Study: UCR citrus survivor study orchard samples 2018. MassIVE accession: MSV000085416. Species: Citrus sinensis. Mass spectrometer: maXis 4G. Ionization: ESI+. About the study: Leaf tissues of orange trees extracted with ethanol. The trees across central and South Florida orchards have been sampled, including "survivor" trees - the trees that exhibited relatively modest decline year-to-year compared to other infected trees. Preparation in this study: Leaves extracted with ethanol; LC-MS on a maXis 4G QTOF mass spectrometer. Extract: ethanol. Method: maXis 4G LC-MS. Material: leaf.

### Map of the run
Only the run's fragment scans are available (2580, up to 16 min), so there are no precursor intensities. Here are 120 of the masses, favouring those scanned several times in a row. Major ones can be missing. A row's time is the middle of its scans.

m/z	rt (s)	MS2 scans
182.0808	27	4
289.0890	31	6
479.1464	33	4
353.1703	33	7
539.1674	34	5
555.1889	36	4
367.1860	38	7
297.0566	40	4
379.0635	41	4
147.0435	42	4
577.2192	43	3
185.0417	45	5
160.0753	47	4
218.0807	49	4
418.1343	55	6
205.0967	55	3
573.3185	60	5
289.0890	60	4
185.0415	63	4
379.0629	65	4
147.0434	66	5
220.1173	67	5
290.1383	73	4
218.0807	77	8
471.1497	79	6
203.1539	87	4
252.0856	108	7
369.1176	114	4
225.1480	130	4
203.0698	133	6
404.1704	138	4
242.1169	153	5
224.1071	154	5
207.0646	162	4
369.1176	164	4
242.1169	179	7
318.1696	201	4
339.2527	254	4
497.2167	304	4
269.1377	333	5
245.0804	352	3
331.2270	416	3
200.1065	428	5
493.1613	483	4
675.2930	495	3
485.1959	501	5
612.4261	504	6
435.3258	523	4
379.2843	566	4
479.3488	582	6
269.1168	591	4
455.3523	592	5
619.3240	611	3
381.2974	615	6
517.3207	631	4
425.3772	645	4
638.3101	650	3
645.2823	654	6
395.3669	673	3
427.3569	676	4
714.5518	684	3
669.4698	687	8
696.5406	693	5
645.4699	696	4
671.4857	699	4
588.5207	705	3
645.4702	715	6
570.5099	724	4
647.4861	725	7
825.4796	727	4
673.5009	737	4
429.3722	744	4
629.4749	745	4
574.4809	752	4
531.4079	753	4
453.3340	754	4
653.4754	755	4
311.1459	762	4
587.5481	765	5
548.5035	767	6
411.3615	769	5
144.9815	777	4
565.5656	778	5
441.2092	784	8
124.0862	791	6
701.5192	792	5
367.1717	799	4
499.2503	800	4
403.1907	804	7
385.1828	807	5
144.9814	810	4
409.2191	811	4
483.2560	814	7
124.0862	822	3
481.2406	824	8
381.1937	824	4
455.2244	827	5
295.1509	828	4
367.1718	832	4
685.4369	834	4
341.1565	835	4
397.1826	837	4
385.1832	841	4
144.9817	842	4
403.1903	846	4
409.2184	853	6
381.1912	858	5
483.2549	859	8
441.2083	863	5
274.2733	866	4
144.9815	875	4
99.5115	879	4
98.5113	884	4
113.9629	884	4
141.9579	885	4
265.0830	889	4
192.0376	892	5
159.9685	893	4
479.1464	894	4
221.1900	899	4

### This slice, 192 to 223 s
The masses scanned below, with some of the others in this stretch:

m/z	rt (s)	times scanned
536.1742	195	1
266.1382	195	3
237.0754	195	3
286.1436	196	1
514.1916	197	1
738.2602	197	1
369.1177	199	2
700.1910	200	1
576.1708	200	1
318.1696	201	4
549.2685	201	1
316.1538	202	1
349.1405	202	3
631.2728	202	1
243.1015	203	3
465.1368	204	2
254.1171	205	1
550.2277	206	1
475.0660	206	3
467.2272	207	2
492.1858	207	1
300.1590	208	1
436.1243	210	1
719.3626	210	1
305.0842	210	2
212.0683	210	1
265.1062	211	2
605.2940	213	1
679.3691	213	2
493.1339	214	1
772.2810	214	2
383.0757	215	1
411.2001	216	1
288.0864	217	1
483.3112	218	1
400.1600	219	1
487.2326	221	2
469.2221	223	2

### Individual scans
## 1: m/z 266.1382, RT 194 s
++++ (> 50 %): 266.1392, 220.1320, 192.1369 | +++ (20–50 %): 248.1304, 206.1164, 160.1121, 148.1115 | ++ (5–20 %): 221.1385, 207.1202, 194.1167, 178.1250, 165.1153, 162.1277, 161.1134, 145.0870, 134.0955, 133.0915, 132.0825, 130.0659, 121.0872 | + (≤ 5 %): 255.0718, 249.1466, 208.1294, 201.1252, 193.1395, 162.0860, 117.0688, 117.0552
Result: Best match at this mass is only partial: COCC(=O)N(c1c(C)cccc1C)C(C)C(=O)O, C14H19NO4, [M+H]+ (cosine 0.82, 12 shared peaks). Candidate ion formulas, none certain: C14H20NO4+ 0.94. The first would be C14H19NO4 as [M+H]+. Under C14H20NO4+: fragments: 220.1320 C13H18NO2+, 206.1164 C12H16NO2+, 194.1167 C11H16NO2+, 192.1369 C12H18NO+, 162.1277 C11H16N+, 160.1121 C11H14N+, 148.1115 C10H14N+, 134.0955 C9H12N+, 117.0688 C9H9+. Neutral losses: CH2O2 to 220.1320, C2H4O2 to 206.1164, C2H2O3 to 192.1369, C5H8O4 to 134.0955.

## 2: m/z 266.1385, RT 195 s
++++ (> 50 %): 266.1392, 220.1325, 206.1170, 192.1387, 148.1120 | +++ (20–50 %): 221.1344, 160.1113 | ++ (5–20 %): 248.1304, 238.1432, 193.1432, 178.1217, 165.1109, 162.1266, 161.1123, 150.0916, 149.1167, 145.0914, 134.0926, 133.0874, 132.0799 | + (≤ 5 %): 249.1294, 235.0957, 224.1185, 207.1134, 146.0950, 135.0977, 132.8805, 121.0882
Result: Neutral losses: CH2O2 to 220.1325, C2H4O2 to 206.1170, C2H2O3 to 192.1387. Small ions: 162.1266 C11H16N+, 160.1113 C11H14N+, 148.1120 C10H14N+, 132.0799 C9H10N+.

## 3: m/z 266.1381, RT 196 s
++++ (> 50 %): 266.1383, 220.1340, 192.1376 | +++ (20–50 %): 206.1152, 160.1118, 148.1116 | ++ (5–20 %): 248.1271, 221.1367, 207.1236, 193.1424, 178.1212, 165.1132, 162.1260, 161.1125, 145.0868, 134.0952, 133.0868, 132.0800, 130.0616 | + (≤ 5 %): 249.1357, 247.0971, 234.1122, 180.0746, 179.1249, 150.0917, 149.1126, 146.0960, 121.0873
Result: Composition C14H20NO4+; not identified further. (p = 1.00). Likely class: Carboxylic acids and derivatives.
Assigned peaks: 132.0800 = C9H10N+ (C5H10O4 lost); 134.0952 = C9H12N+ (C5H8O4 lost); 146.0960 = C10H12N+ (C4H8O4 lost); 148.1116 = C10H14N+ (C4H6O4 lost); 160.1118 = C11H14N+ (C3H6O4 lost); 162.1260 = C11H16N+ (C3H4O4 lost); 165.1132 = C10H15NO+•; 178.1212 = C11H16NO+ (C3H4O3 lost); 192.1376 = C12H18NO+ (C2H2O3 lost); 248.1271 = C14H18NO3+ (H2O lost); 266.1383 = precursor

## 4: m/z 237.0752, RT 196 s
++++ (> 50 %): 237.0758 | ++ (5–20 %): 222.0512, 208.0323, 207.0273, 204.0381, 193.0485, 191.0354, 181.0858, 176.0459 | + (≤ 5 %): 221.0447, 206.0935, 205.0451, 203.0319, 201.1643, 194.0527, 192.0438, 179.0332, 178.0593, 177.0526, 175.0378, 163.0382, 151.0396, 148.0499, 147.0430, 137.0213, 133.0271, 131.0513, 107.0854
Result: Ion C12H13O5+, likely [M+H]+ of C12H12O5; structure open. (p = 0.98).
Assigned peaks: 107.0854 = C8H11+ (C4H2O5 lost); 133.0271 = C8H5O2+ (C4H8O3 lost); 147.0430 = C9H7O2+ (C3H6O3 lost); 163.0382 = C9H7O3+ (C3H6O2 lost); 175.0378 = C10H7O3+ (C2H6O2 lost); 176.0459 = C10H8O3+•; 179.0332 = C9H7O4+ (C3H6O lost); 181.0858 = C10H13O3+ (C2O2 lost); 193.0485 = C10H9O4+ (C2H4O lost); 203.0319 = C11H7O4+; 207.0273 = C10H7O5+ (C2H6 lost); 222.0512 = C11H10O5+•; 237.0758 = precursor

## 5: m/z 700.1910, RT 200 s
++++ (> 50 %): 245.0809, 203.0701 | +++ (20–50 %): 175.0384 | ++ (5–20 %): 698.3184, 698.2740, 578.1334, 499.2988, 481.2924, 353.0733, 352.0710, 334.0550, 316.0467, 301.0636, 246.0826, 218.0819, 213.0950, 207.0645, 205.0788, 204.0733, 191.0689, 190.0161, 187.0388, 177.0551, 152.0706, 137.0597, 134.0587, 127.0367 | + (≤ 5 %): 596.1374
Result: Small ions: 152.0706 C8H10NO2+, 137.0597 C8H9O2+.

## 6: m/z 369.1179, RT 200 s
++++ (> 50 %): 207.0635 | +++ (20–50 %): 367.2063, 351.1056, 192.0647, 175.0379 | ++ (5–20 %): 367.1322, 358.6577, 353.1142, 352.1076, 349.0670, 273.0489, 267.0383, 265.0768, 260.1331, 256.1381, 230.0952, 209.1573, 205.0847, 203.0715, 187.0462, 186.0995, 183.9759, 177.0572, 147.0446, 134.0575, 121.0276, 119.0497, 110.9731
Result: Ion C17H21O9+, likely [M+H]+ of C17H20O9; structure open. (p = 0.71).
Assigned peaks: 121.0276 = C7H5O2+; 175.0379 = C10H7O3+ (C7H14O6 lost); 205.0847 = C12H13O3+ (C5H8O6 lost); 207.0635 = C11H11O4+ (C6H10O5 lost); 351.1056 = C17H19O8+ (H2O lost)

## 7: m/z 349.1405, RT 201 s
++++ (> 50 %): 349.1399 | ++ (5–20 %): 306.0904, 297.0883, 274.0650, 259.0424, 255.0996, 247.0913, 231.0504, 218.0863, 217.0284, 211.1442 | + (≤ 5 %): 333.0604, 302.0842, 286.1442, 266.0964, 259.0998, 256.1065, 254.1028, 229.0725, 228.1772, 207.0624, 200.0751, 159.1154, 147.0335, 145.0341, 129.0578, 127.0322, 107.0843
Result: Small ions: 159.1154 C12H15+, 107.0843 C8H11+.

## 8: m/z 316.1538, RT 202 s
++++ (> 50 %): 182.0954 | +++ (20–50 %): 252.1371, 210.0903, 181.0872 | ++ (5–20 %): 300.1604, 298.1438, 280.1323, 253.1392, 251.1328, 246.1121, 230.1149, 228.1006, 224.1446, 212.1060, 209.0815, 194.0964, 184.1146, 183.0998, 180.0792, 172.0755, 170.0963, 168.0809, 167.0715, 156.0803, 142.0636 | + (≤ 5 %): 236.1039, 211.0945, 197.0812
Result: Ion C18H22NO4+, likely [M+H]+ of C18H21NO4; structure open. (p = 0.84).
Assigned peaks: 142.0636 = C10H8N+ (C8H14O4 lost); 156.0803 = C11H10N+ (C7H12O4 lost); 167.0715 = C12H9N+•; 168.0809 = C12H10N+ (C6H12O4 lost); 170.0963 = C12H12N+ (C6H10O4 lost); 172.0755 = C11H10NO+ (C7H12O3 lost); 180.0792 = C13H10N+ (C5H12O4 lost); 181.0872 = C13H11N+•; 182.0954 = C13H12N+ (C5H10O4 lost); 194.0964 = C14H12N+ (C4H10O4 lost); 210.0903 = C14H12NO+ (C4H10O3 lost); 212.1060 = C14H14NO+ (C4H8O3 lost); 228.1006 = C14H14NO2+ (C4H8O2 lost); 246.1121 = C14H16NO3+ (C4H6O lost); 252.1371 = C17H18NO+ (CH2O2 + H2O lost); 280.1323 = C18H18NO2+ (2 H2O lost)

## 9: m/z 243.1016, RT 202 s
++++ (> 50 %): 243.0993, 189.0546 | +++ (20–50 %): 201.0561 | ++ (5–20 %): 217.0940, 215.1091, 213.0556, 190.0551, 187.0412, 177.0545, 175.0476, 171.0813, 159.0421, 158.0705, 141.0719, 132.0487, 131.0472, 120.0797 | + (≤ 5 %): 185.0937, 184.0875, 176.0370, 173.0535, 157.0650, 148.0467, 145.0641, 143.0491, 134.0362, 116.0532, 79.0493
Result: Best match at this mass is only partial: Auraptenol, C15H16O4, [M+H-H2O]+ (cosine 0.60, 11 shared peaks). Candidate ion formulas, none certain: C15H15O3+ 0.13. Small ions: 120.0797 C8H10N+.

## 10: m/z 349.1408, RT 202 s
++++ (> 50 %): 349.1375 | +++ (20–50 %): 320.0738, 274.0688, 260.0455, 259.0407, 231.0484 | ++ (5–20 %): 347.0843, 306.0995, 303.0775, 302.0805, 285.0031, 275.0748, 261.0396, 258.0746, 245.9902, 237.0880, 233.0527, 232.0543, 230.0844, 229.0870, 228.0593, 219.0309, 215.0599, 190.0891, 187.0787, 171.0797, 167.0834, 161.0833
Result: Tentative composition C20H22NaO4+. A better scan would help confirm this.

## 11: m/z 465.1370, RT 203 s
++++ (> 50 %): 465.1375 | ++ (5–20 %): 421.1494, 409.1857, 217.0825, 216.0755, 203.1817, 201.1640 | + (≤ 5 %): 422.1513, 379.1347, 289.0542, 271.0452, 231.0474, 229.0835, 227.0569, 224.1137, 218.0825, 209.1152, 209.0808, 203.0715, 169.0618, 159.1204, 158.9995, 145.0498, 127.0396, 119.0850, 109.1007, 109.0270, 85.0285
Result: Neutral losses: C3H2O3 to 379.1347. Small ions: 119.0850 C9H11+, 109.1007 C8H13+, 85.0285 C4H5O2+.

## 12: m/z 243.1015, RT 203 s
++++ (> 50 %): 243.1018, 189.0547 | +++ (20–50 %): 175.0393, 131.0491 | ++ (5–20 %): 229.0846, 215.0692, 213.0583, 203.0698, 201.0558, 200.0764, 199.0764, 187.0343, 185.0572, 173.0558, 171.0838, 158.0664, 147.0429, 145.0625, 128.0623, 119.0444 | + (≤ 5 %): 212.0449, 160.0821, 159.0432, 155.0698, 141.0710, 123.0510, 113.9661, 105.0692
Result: Neutral losses: C2H4 to 215.0692, C5H8 to 175.0393. Small ions: 105.0692 C8H9+.

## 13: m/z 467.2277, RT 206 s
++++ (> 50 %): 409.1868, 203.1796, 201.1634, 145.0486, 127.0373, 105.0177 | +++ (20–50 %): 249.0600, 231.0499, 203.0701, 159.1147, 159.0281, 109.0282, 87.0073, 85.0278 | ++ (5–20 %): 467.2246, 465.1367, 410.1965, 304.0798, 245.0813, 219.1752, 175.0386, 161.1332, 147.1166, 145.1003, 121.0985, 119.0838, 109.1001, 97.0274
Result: Tentative composition C24H35O9+. (p = 0.79).
Assigned peaks: 85.0278 = C4H5O2+; 87.0073 = C3H3O3+; 97.0274 = C5H5O2+; 105.0177 = C3H5O4+; 109.0282 = C6H5O2+; 109.1001 = C8H13+; 127.0373 = C6H7O3+; 145.0486 = C6H9O4+; 145.1003 = C11H13+; 147.1166 = C11H15+; 159.0281 = C6H7O5+; 175.0386 = C10H7O3+; 201.1634 = C15H21+; 203.0701 = C12H11O3+; 249.0600 = C9H13O8+; 467.2246 = precursor

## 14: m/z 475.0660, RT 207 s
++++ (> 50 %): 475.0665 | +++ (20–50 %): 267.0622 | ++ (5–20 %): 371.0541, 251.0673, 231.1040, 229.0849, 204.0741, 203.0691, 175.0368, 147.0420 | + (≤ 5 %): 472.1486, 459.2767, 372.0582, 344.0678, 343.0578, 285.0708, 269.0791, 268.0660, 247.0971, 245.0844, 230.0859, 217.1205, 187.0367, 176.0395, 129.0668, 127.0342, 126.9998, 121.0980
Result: Not annotated.

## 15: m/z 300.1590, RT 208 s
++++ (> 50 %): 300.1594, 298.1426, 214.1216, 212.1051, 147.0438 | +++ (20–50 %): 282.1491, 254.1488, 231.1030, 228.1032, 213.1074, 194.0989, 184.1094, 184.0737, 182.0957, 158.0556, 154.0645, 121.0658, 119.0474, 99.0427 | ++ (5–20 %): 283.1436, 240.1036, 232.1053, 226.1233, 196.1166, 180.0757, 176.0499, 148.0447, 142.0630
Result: Composition C18H22NO3+; not identified further.

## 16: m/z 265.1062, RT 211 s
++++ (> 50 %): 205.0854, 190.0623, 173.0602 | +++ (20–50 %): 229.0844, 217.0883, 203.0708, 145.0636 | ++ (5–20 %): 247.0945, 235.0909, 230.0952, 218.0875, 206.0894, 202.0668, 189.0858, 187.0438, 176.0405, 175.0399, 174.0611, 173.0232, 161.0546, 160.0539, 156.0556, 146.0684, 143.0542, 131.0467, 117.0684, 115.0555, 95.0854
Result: Composition C14H17O5+; not identified further. A better scan would help confirm this.

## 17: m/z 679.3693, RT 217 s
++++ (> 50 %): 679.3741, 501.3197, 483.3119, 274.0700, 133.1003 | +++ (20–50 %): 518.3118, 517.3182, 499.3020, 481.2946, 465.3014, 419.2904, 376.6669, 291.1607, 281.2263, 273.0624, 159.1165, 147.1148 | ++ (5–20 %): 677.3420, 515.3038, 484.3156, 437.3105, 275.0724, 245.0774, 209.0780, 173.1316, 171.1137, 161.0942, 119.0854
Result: Small ions: 173.1316 C13H17+, 159.1165 C12H15+, 133.1003 C10H13+, 119.0854 C9H11+.

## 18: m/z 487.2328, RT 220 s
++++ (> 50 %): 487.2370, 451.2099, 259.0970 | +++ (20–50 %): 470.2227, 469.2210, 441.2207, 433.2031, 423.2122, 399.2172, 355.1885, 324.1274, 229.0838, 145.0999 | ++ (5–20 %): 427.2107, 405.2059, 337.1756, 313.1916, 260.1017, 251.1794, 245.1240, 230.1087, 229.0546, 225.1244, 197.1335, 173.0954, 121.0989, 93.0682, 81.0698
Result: Neutral losses: H2O to 469.2210, 2 H2O to 451.2099, C2H4O2 to 427.2107, C5H8O4 to 355.1885. Small ions: 145.0999 C11H13+, 81.0698 C6H9+.

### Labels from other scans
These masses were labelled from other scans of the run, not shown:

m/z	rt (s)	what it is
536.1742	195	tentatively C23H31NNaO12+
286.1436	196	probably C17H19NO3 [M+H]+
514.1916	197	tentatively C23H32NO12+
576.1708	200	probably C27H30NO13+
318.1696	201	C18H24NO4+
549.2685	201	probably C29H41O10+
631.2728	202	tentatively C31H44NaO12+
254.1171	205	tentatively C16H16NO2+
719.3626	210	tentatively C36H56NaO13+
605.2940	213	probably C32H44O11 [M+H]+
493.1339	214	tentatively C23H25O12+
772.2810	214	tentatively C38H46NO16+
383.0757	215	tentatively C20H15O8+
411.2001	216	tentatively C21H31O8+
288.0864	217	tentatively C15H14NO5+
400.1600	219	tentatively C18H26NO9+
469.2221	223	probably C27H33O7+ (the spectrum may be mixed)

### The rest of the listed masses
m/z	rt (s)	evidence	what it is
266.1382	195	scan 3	C14H20NO4+
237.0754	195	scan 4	probably C12H12O5 [M+H]+
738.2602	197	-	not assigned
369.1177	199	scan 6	probably C17H20O9 [M+H]+
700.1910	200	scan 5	not assigned
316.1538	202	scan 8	probably C18H21NO4 [M+H]+
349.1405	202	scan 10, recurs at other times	tentatively C20H22NaO4+ (perhaps background, or a peak's tail)
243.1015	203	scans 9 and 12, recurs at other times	not assigned (perhaps background, or a peak's tail)
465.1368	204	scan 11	not assigned
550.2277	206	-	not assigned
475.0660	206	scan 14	not assigned
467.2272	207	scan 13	tentatively C24H35O9+
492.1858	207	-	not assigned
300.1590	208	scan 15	probably C18H22NO3+
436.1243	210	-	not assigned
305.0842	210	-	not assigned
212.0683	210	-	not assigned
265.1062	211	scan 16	probably C14H17O5+
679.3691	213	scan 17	not assigned
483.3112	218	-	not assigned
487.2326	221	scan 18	not assigned